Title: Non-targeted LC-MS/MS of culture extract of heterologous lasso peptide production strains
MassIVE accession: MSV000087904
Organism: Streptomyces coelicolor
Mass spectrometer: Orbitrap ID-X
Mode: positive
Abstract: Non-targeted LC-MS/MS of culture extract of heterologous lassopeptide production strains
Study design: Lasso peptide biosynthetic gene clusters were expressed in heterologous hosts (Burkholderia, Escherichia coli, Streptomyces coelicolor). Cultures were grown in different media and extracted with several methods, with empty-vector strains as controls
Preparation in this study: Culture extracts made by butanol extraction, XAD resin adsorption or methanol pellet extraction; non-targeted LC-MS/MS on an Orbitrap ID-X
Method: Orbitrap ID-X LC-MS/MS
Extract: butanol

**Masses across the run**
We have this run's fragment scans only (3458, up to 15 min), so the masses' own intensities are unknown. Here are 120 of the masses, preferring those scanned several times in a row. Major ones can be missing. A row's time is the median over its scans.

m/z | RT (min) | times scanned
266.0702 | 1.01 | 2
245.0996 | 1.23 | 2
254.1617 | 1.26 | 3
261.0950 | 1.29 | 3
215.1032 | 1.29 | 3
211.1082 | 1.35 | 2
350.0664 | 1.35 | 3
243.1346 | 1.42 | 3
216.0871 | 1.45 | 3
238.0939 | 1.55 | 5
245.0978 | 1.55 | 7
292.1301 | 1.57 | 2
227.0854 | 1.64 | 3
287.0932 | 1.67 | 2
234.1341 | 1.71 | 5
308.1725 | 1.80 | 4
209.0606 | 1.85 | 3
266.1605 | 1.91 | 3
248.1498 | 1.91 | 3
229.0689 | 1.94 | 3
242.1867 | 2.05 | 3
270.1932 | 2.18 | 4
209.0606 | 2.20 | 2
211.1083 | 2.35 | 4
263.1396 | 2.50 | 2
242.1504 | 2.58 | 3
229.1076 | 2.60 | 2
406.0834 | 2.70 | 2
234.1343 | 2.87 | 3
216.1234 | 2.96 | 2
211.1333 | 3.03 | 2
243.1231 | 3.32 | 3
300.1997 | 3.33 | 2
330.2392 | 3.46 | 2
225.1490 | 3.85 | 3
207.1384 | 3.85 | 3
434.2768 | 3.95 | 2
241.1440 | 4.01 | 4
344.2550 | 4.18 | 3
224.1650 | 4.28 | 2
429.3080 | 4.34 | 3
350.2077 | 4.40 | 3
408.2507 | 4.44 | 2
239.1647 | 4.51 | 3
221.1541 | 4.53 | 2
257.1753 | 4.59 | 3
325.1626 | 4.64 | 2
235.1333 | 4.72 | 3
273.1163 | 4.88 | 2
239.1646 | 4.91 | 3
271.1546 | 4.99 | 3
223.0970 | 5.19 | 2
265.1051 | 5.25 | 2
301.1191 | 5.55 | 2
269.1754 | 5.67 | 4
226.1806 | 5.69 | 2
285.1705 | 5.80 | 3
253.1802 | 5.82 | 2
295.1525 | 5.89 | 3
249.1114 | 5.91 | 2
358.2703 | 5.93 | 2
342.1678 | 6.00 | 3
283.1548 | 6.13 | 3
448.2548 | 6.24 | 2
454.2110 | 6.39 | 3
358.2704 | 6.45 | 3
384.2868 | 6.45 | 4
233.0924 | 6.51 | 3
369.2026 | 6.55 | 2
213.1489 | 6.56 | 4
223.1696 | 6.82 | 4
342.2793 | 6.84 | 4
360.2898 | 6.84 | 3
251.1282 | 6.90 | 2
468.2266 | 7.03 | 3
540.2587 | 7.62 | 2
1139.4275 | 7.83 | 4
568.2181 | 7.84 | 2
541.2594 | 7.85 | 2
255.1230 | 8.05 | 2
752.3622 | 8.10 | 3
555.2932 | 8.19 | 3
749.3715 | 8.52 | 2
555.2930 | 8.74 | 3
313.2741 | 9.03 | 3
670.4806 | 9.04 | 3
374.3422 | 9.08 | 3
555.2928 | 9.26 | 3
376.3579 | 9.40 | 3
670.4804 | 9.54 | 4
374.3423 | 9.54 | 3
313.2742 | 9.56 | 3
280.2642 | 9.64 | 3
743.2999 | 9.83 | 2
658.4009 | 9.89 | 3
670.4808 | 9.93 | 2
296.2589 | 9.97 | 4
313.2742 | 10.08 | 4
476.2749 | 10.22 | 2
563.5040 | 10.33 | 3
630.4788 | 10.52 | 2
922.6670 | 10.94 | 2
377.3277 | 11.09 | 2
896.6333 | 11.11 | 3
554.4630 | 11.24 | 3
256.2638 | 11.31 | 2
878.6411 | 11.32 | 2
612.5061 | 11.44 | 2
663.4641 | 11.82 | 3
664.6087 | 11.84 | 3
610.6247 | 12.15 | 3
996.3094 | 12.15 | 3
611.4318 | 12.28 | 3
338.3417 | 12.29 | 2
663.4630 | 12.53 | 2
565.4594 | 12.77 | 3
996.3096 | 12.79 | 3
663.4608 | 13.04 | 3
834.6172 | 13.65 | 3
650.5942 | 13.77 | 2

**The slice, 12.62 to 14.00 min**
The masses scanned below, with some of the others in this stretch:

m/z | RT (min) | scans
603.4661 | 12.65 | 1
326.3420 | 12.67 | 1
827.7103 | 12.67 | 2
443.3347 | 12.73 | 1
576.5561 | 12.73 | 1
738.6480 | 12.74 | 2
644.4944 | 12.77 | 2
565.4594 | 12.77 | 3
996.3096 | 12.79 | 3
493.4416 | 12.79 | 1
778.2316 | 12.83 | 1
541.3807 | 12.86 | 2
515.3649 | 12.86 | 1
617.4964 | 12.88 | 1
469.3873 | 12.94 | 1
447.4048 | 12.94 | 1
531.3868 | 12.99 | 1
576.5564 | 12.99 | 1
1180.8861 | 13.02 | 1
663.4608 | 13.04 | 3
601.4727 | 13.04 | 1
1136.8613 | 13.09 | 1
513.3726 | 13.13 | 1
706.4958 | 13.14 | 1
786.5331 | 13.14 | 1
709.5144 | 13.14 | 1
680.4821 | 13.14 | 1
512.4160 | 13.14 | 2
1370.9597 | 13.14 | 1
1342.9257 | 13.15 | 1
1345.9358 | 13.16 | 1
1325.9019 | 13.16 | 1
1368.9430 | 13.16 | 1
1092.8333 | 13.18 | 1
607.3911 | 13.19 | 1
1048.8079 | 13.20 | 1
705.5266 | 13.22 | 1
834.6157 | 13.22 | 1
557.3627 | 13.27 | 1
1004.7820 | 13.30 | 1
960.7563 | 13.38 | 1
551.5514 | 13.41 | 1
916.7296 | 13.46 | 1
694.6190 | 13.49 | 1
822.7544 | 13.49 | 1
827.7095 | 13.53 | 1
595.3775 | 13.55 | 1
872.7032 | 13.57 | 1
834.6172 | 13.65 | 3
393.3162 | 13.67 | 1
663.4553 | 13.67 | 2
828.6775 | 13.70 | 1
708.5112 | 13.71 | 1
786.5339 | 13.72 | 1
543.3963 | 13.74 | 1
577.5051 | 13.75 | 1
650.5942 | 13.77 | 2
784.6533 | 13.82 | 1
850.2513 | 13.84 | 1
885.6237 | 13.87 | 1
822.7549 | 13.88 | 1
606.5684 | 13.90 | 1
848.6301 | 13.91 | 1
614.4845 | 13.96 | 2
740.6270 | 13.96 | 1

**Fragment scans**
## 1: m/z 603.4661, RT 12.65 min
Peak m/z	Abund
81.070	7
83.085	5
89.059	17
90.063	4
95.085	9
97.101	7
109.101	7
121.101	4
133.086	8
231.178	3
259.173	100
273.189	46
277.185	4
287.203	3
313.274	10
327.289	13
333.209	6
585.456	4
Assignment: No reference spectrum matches. Formula candidates: C34H67O6S+ 0.29. Small ions: 109.101 C8H13+, 97.101 C7H13+, 95.085 C7H11+, 89.059 C4H9O2+, 83.085 C6H11+, 81.070 C6H9+. Commonly read as 89.059 (polyethylene glycol unit), though other structures fit.

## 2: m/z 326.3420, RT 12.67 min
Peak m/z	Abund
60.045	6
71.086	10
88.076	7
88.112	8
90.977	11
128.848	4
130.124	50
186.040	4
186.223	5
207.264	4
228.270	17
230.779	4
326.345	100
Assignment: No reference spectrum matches. Formula: undetermined. Small ions: 88.112 C5H14N+, 88.076 C4H10NO+, 71.086 C5H11+, 60.045 C2H6NO+.

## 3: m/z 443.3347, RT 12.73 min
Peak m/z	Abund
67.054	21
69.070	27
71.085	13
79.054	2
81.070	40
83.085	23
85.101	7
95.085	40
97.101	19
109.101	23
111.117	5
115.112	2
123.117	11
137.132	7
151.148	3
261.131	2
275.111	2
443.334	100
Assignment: Tentative composition C23H48NaO6+. Another ion of the same compound would help confirm this. Confidence 0.73.
Peaks:
  443.334: C23H48NaO6+ (precursor)
  261.131: C10H22NaO6+
  151.148: C11H19+
  137.132: C10H17+
  123.117: C9H15+
  115.112: C7H15O+
  111.117: C8H15+
  109.101: C8H13+
  97.101: C7H13+
  95.085: C7H11+
  85.101: C6H13+
  83.085: C6H11+
  81.070: C6H9+
  79.054: C6H7+
  71.085: C5H11+
  69.070: C5H9+
  67.054: C5H7+

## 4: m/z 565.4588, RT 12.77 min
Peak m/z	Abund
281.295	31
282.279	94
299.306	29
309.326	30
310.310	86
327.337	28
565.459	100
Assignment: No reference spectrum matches. Formula candidates: C33H61N2O5+ 0.89. Under C33H61N2O5+: fragment formulas: 327.337 C20H43N2O+, 310.310 C20H40NO+, 309.326 C20H41N2+, 299.306 C18H39N2O+, 282.279 C18H36NO+, 281.295 C18H37N2+.

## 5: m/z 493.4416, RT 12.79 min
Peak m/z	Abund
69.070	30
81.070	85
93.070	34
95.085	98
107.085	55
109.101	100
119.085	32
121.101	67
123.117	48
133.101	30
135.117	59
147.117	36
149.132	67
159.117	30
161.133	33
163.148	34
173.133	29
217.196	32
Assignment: C35H57O+; most likely C35H56O as [M+H]+. No structure assigned. Confidence 0.71. Class: Prenol lipids.
Peaks:
  217.196: C16H25+
  173.133: C13H17+
  163.148: C12H19+
  161.133: C12H17+
  159.117: C12H15+
  149.132: C11H17+
  147.117: C11H15+
  135.117: C10H15+
  133.101: C10H13+
  123.117: C9H15+
  121.101: C9H13+
  119.085: C9H11+
  109.101: C8H13+
  107.085: C8H11+
  95.085: C7H11+
  93.070: C7H9+
  81.070: C6H9+
  69.070: C5H9+

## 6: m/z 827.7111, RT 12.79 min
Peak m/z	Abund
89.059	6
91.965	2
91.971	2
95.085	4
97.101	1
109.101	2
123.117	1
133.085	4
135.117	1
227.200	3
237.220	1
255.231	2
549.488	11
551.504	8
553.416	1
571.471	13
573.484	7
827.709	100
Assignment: Tentative composition C51H96NaO6+.
Peaks:
  827.709: C51H96NaO6+ (precursor)
  573.484: C35H66NaO4+
  571.471: C35H64NaO4+
  551.504: C35H67O4+
  549.488: C35H65O4+
  255.231: C16H31O2+
  227.200: C14H27O2+
  135.117: C10H15+
  123.117: C9H15+
  109.101: C8H13+
  97.101: C7H13+
  95.085: C7H11+

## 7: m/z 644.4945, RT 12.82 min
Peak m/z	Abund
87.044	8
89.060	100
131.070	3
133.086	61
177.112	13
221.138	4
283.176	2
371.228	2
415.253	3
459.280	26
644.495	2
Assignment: C32H70NO11+; most likely C32H66O11 as [M+NH4]+. No structure assigned. Confidence 0.90. Class: Organooxygen compounds.
Ranked candidates for C32H66O11 [M+NH4]+:
  37% CCCCCCCCCCCCOCCOCCOCCOCCOCCOCCOCCOCCOCCOCCO
  6% CC(C)CC(C)CC(CC(C)C)OCCOCCOCCOCCOCCOCCOCCOCCOCCOCCO
  4% CCCCCCCCCCC(C)OCCOCCOCCOCCOCCOCCOCCOCCOCCOCCO (in silico)
  53% not listed
Peaks:
  644.495: C32H70NO11+ (precursor)
  459.280: C20H43O11+
  177.112: C8H17O4+
  133.086: C6H13O3+
  89.060: C4H9O2+
  87.044: C4H7O2+

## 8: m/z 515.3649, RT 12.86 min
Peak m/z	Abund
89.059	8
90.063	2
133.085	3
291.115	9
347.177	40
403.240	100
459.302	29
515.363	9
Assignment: [M+H]+ of C32H51O3P; a weak lead is Irgafos 38, CCOP(Oc1c(C)cc(C(C)(C)C)cc1C(C)(C)C)Oc1c(C)cc(C(C)(C)C)cc1C(C)(C)C or something close to it. Confidence 0.52. Class: Benzene and substituted derivatives.
Ranked candidates for C32H51O3P [M+H]+:
  21% Irgafos 38, CCOP(Oc1c(C)cc(C(C)(C)C)cc1C(C)(C)C)Oc1c(C)cc(C(C)(C)C)cc1C(C)(C)C
  7% CCCCOP(Oc1ccc(C(C)(C)C)cc1C(C)(C)C)Oc1ccc(C(C)(C)C)cc1C(C)(C)C (in silico)
  7% tert-butyl bis(2,4-ditert-butylphenyl) phosphite, CC(C)(C)OP(Oc1ccc(C(C)(C)C)cc1C(C)(C)C)Oc1ccc(C(C)(C)C)cc1C(C)(C)C
  65% not listed
Peaks:
  515.363: C32H52O3P+ (precursor)
  459.302: C28H44O3P+
  403.240: C24H36O3P+
  347.177: C20H28O3P+
  291.115: C16H20O3P+

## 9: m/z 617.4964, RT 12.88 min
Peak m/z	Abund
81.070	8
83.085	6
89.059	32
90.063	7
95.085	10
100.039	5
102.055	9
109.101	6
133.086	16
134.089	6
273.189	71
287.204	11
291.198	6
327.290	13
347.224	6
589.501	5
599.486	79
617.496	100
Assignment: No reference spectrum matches. Formula: undetermined. Neutral losses: H2O to 599.486. Small ions: 133.086 C6H13O3+, 109.101 C8H13+, 102.055 C4H8NO2+, 100.039 C4H6NO2+, 95.085 C7H11+, 89.059 C4H9O2+, 83.085 C6H11+, 81.070 C6H9+. Commonly read as 133.086 (polyethylene glycol unit), 89.059 (polyethylene glycol unit), though other structures fit.

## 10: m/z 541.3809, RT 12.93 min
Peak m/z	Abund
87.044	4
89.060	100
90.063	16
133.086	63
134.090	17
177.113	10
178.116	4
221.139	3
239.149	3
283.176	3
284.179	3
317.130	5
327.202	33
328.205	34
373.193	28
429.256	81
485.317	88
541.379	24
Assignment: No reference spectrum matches. Formula: undetermined. Neutral losses: C4H8 to 485.317. Small ions: 133.086 C6H13O3+, 89.060 C4H9O2+. Commonly read as 133.086 (polyethylene glycol unit), 89.060 (polyethylene glycol unit), though other structures fit.

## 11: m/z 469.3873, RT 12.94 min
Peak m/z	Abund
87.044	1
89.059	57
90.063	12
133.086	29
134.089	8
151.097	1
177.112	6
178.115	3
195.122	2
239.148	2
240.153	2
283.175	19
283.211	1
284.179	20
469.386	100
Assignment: C26H54NaO5+; most likely C26H54O5 as [M+Na]+. No structure assigned. Confidence 0.91. Class: Glycerolipids. Another ion of the same compound would help confirm this.

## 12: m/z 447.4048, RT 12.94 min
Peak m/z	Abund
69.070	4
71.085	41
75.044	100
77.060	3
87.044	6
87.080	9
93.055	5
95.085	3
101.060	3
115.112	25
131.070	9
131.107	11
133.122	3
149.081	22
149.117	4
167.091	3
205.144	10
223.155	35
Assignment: Comes out with scan 11, and together they fit one molecule, C26H54O5, as [M+Na]+ there and [M+H]+ here. So this ion is probably C26H55O5+.
Peaks:
  223.155: C10H23O5+
  205.144: C10H21O4+
  149.117: C7H17O3+
  149.081: C6H13O4+
  131.107: C7H15O2+
  131.070: C6H11O3+
  115.112: C7H15O+
  93.055: C3H9O3+
  87.080: C5H11O+
  87.044: C4H7O2+
  75.044: C3H7O2+
  71.085: C5H11+
  69.070: C5H9+

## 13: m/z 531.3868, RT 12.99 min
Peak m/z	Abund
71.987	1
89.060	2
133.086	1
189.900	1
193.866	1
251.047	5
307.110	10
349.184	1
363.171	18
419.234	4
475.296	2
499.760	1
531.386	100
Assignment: The ion is C27H56NaO8+. Another ion of the same compound would help confirm this.

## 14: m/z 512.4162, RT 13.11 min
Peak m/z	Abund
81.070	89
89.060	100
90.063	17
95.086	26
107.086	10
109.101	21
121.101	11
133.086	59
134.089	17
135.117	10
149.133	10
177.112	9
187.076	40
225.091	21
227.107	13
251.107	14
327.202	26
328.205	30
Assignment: C26H58NO8+; most likely C26H54O8 as [M+NH4]+. No structure assigned. Confidence 0.89. Class: Organooxygen compounds. A better scan would help confirm this.
Ranked candidates for C26H54O8 [M+NH4]+:
  29% Dodecylheptaglycol, CCCCCCCCCCCCOCCOCCOCCOCCOCCOCCOCCO
  5% CCCCCCCCCCC(C)OCCOCCOCCOCCOCCOCCOCCO (in silico)
  66% not listed
Peaks:
  327.202: C14H31O8+
  177.112: C8H17O4+
  149.133: C11H17+
  135.117: C10H15+
  133.086: C6H13O3+
  121.101: C9H13+
  109.101: C8H13+
  107.086: C8H11+
  95.086: C7H11+
  89.060: C4H9O2+
  81.070: C6H9+

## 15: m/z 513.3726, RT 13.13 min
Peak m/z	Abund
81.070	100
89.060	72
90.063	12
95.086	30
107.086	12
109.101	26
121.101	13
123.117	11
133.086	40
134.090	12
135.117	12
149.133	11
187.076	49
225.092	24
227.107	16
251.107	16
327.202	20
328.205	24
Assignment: [M+H]+ of C36H48O2, probably CC(C)=CCCC(C)=CCCC(C)=CCCC(C)=CCCC(C)=CCC1=C(C)C(=O)c2ccccc2C1=O. Confidence 0.72.
Ranked candidates for C36H48O2 [M+H]+:
  72% CC(C)=CCCC(C)=CCCC(C)=CCCC(C)=CCCC(C)=CCC1=C(C)C(=O)c2ccccc2C1=O
  28% not listed
Peaks:
  251.107: C17H15O2+
  227.107: C15H15O2+ (*C(C)=CCC1=C(C)C(=O)c2ccccc2C1=O)
  225.092: C15H13O2+ (*C(C)=CCC1=C(C)C(=O)c2ccccc2C1=O)
  187.076: C12H11O2+ (*CC1=C(C)C(=O)c2ccccc2C1=O)
  149.133: C11H17+
  135.117: C10H15+
  123.117: C9H15+ (*C=C(C)CCC=C(C)C)
  121.101: C9H13+
  109.101: C8H13+
  107.086: C8H11+
  95.086: C7H11+
  81.070: C6H9+

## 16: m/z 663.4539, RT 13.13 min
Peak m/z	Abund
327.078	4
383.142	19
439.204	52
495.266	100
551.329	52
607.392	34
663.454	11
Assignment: Neutral formula C42H63O4P ([M+H]+); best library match Tris(2,4-di-tert-butylphenyl)phosphate, SMILES CC(C)(C)c1ccc(OP(=O)(Oc2ccc(C(C)(C)C)cc2C(C)(C)C)Oc2ccc(C(C)(C)C)cc2C(C)(C)C)c(C(C)(C)C)c1. Belongs to Organic acids and derivatives > Organic phosphoric acids and derivatives.
Peaks:
  663.454: C42H64O4P+ (precursor)
  607.392: C38H56O4P+
  551.329: C34H48O4P+
  495.266: C30H40O4P+
  439.204: C26H32O4P+
  383.142: C22H24O4P+

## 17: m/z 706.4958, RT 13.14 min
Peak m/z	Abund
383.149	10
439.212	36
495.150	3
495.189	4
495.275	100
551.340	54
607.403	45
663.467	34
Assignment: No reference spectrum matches. Formula candidates: C46H64N3O3+ 0.13.

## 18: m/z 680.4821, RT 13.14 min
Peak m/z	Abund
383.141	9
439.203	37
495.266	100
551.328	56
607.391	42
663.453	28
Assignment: [M+NH4]+ of C42H63O4P, probably Tris(2,4-di-tert-butylphenyl)phosphate, CC(C)(C)c1ccc(OP(=O)(Oc2ccc(C(C)(C)C)cc2C(C)(C)C)Oc2ccc(C(C)(C)C)cc2C(C)(C)C)c(C(C)(C)C)c1. Confidence 0.84. Class: Organic phosphoric acids and derivatives.
Ranked candidates for C42H63O4P [M+NH4]+:
  84% Tris(2,4-di-tert-butylphenyl)phosphate, CC(C)(C)c1ccc(OP(=O)(Oc2ccc(C(C)(C)C)cc2C(C)(C)C)Oc2ccc(C(C)(C)C)cc2C(C)(C)C)c(C(C)(C)C)c1
  16% not listed
Peaks:
  663.453: C42H64O4P+
  607.391: C38H56O4P+
  551.328: C34H48O4P+
  495.266: C30H40O4P+
  439.203: C26H32O4P+
  383.141: C22H24O4P+

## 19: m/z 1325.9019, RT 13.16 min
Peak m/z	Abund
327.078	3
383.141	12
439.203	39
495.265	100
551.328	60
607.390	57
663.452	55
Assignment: Elutes with scan 18, and together they fit one molecule, C42H63O4P, as [M+NH4]+ there and [2M+H]+ here. The ion is then C84H127O8P2+.

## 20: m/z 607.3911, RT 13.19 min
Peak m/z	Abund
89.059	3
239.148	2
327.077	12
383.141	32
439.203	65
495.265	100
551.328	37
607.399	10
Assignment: C38H56O4P+; most likely C38H55O4P as [M+H]+. No structure assigned. Confidence 0.87. Class: Organic phosphoric acids and derivatives.
Ranked candidates for C38H55O4P [M+H]+:
  16% CC(C)(C)c1ccc(OP(=O)(Oc2ccc(C(C)(C)C)cc2C(C)(C)C)Oc2ccc(C(C)(C)C)cc2C(C)(C)C)cc1 (in silico)
  4% (2-tert-butylphenyl) bis(2,4-ditert-butylphenyl) phosphate, CC(C)(C)c1ccc(OP(=O)(Oc2ccccc2C(C)(C)C)Oc2ccc(C(C)(C)C)cc2C(C)(C)C)c(C(C)(C)C)c1
  80% not listed
Peaks:
  551.328: C34H48O4P+
  495.265: C30H40O4P+
  439.203: C26H32O4P+
  383.141: C22H24O4P+
  327.077: C18H16O4P+

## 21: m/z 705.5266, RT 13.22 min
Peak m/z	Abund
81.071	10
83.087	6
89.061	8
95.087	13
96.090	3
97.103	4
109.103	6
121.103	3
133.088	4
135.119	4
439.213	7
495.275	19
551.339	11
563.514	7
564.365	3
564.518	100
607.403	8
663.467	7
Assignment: Tentative composition C38H75NO8P+. What was isolated is the M+1 isotope of that ion.

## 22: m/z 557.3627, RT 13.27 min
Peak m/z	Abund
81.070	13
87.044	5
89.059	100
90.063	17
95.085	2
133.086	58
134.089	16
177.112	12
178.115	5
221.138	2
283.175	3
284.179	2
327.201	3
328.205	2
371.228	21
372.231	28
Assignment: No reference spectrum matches. Formula: undetermined. Small ions: 89.059 C4H9O2+, 81.070 C6H9+. Commonly read as 89.059 (polyethylene glycol unit), though other structures fit.

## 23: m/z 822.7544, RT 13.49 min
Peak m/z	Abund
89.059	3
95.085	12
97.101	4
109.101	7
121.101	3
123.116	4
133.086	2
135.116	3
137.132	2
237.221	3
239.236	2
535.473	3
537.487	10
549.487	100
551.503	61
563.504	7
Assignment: [M+NH4]+ of TG 48:1, C51H96O6 (rule-based lipid annotation).
Peaks:
  563.504: C36H67O4+
  551.503: C35H67O4+
  549.487: C35H65O4+
  537.487: C34H65O4+
  123.116: C9H15+
  109.101: C8H13+
  95.085: C7H11+

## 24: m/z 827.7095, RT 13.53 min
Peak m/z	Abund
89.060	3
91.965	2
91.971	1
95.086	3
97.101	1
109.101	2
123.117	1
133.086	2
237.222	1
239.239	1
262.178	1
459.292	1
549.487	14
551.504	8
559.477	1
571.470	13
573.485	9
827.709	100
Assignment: Appears at about the same time as scan 23, and together they fit one molecule, C51H96O6, as [M+NH4]+ there and [M+Na]+ here. That would make the ion C51H96NaO6+.
Peaks:
  827.709: C51H96NaO6+ (precursor)
  573.485: C35H66NaO4+
  571.470: C35H64NaO4+
  551.504: C35H67O4+
  123.117: C9H15+
  109.101: C8H13+
  97.101: C7H13+
  95.086: C7H11+

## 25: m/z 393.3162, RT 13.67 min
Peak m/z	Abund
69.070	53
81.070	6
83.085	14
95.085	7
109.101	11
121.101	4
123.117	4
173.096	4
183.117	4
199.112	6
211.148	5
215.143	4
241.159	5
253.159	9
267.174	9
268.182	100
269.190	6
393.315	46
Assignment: The ion is C28H41O+. Confidence 0.95.
Peaks:
  393.315: C28H41O+ (precursor)
  269.190: C19H25O+
  268.182: C19H24O+•
  267.174: C19H23O+
  253.159: C18H21O+
  241.159: C17H21O+
  215.143: C15H19O+
  211.148: C16H19+
  199.112: C14H15O+
  173.096: C12H13O+
  109.101: C8H13+
  95.085: C7H11+
  83.085: C6H11+
  81.070: C6H9+
  69.070: C5H9+

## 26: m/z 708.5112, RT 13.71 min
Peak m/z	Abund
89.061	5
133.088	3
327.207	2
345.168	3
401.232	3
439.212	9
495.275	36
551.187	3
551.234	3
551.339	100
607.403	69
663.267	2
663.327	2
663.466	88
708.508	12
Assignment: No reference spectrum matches. Formula candidates: C46H66N3O3+ 0.09.

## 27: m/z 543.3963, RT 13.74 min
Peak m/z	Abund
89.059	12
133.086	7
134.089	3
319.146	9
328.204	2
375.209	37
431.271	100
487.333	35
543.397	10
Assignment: Tentative composition C34H56O3P+. Confidence 0.63. Class: Benzene and substituted derivatives.
Peaks:
  543.397: C34H56O3P+ (precursor)
  487.333: C30H48O3P+
  431.271: C26H40O3P+
  375.209: C22H32O3P+
  319.146: C18H24O3P+

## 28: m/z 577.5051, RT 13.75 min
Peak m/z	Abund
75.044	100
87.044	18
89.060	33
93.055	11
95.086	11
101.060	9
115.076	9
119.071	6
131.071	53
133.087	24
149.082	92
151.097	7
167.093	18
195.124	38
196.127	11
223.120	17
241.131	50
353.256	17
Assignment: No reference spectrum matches. Formula: undetermined. Small ions: 149.082 C7H9N4+, 119.071 C5H11O3+, 95.086 C7H11+, 93.055 C3H9O3+, 89.060 C4H9O2+, 87.044 C4H7O2+, 75.044 C3H7O2+. Commonly read as 89.060 (polyethylene glycol unit), though other structures fit.

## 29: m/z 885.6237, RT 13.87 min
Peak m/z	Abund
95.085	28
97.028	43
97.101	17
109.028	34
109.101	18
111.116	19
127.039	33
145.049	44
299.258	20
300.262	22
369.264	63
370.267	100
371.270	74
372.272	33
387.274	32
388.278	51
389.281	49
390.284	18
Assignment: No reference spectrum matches. Formula: undetermined. Small ions: 111.116 C8H15+, 109.101 C8H13+, 97.101 C7H13+, 95.085 C7H11+.

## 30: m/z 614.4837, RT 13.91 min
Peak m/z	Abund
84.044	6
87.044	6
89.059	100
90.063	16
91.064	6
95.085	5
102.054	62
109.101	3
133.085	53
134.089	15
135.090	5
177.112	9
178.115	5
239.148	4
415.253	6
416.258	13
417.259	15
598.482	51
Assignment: Tentative composition C31H68NO10+. Confidence 0.75. Class: Organooxygen compounds.
Peaks:
  415.253: C18H39O10+
  177.112: C8H17O4+
  133.085: C6H13O3+
  95.085: C7H11+
  89.059: C4H9O2+
  87.044: C4H7O2+

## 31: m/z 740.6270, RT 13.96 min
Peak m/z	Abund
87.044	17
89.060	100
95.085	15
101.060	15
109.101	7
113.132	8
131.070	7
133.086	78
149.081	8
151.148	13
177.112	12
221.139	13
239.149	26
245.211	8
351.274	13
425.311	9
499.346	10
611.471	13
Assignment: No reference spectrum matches. Formula: undetermined. Small ions: 151.148 C11H19+, 133.086 C6H13O3+, 131.070 C6H11O3+, 113.132 C8H17+, 109.101 C8H13+, 101.060 C5H9O2+, 95.085 C7H11+, 89.060 C4H9O2+, 87.044 C4H7O2+. Commonly read as 133.086 (polyethylene glycol unit), 89.060 (polyethylene glycol unit), though other structures fit.

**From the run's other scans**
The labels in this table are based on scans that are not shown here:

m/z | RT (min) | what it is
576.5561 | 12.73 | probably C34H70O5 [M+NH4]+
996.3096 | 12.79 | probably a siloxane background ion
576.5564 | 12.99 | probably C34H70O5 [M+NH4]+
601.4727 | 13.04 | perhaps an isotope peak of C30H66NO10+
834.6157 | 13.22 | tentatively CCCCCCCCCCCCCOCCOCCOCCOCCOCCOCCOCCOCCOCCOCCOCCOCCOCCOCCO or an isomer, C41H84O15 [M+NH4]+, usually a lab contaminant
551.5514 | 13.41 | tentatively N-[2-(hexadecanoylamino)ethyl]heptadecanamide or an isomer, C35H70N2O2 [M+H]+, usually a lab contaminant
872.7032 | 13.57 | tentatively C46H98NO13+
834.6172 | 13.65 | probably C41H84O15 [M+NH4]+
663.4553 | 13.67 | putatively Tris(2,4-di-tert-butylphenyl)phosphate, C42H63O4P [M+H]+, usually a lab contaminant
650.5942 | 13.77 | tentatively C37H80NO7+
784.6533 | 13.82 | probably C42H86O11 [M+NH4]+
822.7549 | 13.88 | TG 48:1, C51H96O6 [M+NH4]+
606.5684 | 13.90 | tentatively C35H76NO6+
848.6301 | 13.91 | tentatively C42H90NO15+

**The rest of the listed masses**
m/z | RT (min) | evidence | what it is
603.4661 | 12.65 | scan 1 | unknown
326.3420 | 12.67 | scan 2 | unknown
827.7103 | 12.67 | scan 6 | tentatively C51H96NaO6+
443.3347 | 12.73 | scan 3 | tentatively C23H48NaO6+
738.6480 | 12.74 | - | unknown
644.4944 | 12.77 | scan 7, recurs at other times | probably C32H66O11 [M+NH4]+ (perhaps background, or a peak's tail)
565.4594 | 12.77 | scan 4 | unknown
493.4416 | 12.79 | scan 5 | probably C35H56O [M+H]+
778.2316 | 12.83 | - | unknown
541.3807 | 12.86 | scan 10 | unknown
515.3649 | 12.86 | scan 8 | tentatively Irgafos 38 or an isomer, C32H51O3P [M+H]+, usually a lab contaminant
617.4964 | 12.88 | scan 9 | unknown
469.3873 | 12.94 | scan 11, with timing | probably [M+Na]+ of the molecule that gives 447.4048 (C26H54O5)
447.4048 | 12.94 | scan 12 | probably C26H54O5 [M+H]+
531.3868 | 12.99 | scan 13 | probably C27H56NaO8+
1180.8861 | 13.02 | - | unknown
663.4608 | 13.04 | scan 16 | putatively Tris(2,4-di-tert-butylphenyl)phosphate, C42H63O4P [M+H]+, usually a lab contaminant
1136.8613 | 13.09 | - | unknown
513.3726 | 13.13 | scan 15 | likely CC(C)=CCCC(C)=CCCC(C)=CCCC(C)=CCCC(C)=CCC1=C(C)C(=O)c2ccccc2C1=O, C36H48O2 [M+H]+
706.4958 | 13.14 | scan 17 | unknown
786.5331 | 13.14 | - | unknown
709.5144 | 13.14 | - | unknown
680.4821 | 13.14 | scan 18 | likely Tris(2,4-di-tert-butylphenyl)phosphate, C42H63O4P [M+NH4]+, usually a lab contaminant
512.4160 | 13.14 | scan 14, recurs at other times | probably C26H54O8 [M+NH4]+ (perhaps background, or a peak's tail)
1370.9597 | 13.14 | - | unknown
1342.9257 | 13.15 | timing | probably [2M+NH4]+ of the molecule that gives 680.4821 (likely Tris(2,4-di-tert-butylphenyl)phosphate), usually a lab contaminant
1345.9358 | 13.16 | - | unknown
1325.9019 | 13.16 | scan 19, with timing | probably [2M+H]+ of the molecule that gives 680.4821 (likely Tris(2,4-di-tert-butylphenyl)phosphate), usually a lab contaminant
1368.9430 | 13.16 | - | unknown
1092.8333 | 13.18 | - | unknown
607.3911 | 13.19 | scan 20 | probably C38H55O4P [M+H]+
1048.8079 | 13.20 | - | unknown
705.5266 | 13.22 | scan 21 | perhaps an isotope peak of C38H75NO8P+
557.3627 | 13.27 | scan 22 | unknown
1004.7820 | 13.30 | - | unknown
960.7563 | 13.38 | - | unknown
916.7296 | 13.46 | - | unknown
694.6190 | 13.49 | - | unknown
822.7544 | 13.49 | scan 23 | TG 48:1, C51H96O6 [M+NH4]+
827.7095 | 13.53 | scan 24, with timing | probably [M+Na]+ of the molecule that gives 822.7544 (TG 48:1)
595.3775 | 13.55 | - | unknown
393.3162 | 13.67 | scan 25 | C28H41O+
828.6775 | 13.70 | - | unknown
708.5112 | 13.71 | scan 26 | unknown
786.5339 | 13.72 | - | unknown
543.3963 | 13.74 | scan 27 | tentatively C34H56O3P+
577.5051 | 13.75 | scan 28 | unknown
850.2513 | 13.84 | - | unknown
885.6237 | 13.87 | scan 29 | unknown
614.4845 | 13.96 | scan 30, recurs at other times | tentatively C31H68NO10+ (perhaps background, or a peak's tail)
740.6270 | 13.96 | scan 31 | unknown

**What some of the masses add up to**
- At 12.94 min, 2 masses probably come from one molecule, C26H54O5: 447.4048 [M+H]+ and 469.3873 [M+Na]+.
- At 13.14 min, 3 masses probably come from one molecule, likely Tris(2,4-di-tert-butylphenyl)phosphate (C42H63O4P), usually a lab contaminant: 680.4821 [M+NH4]+, 1325.9019 [2M+H]+ and 1342.9257 [2M+NH4]+.
- At 13.49 min, 2 masses probably come from one molecule, TG 48:1 (C51H96O6): 822.7544 [M+NH4]+ and 827.7095 [M+Na]+.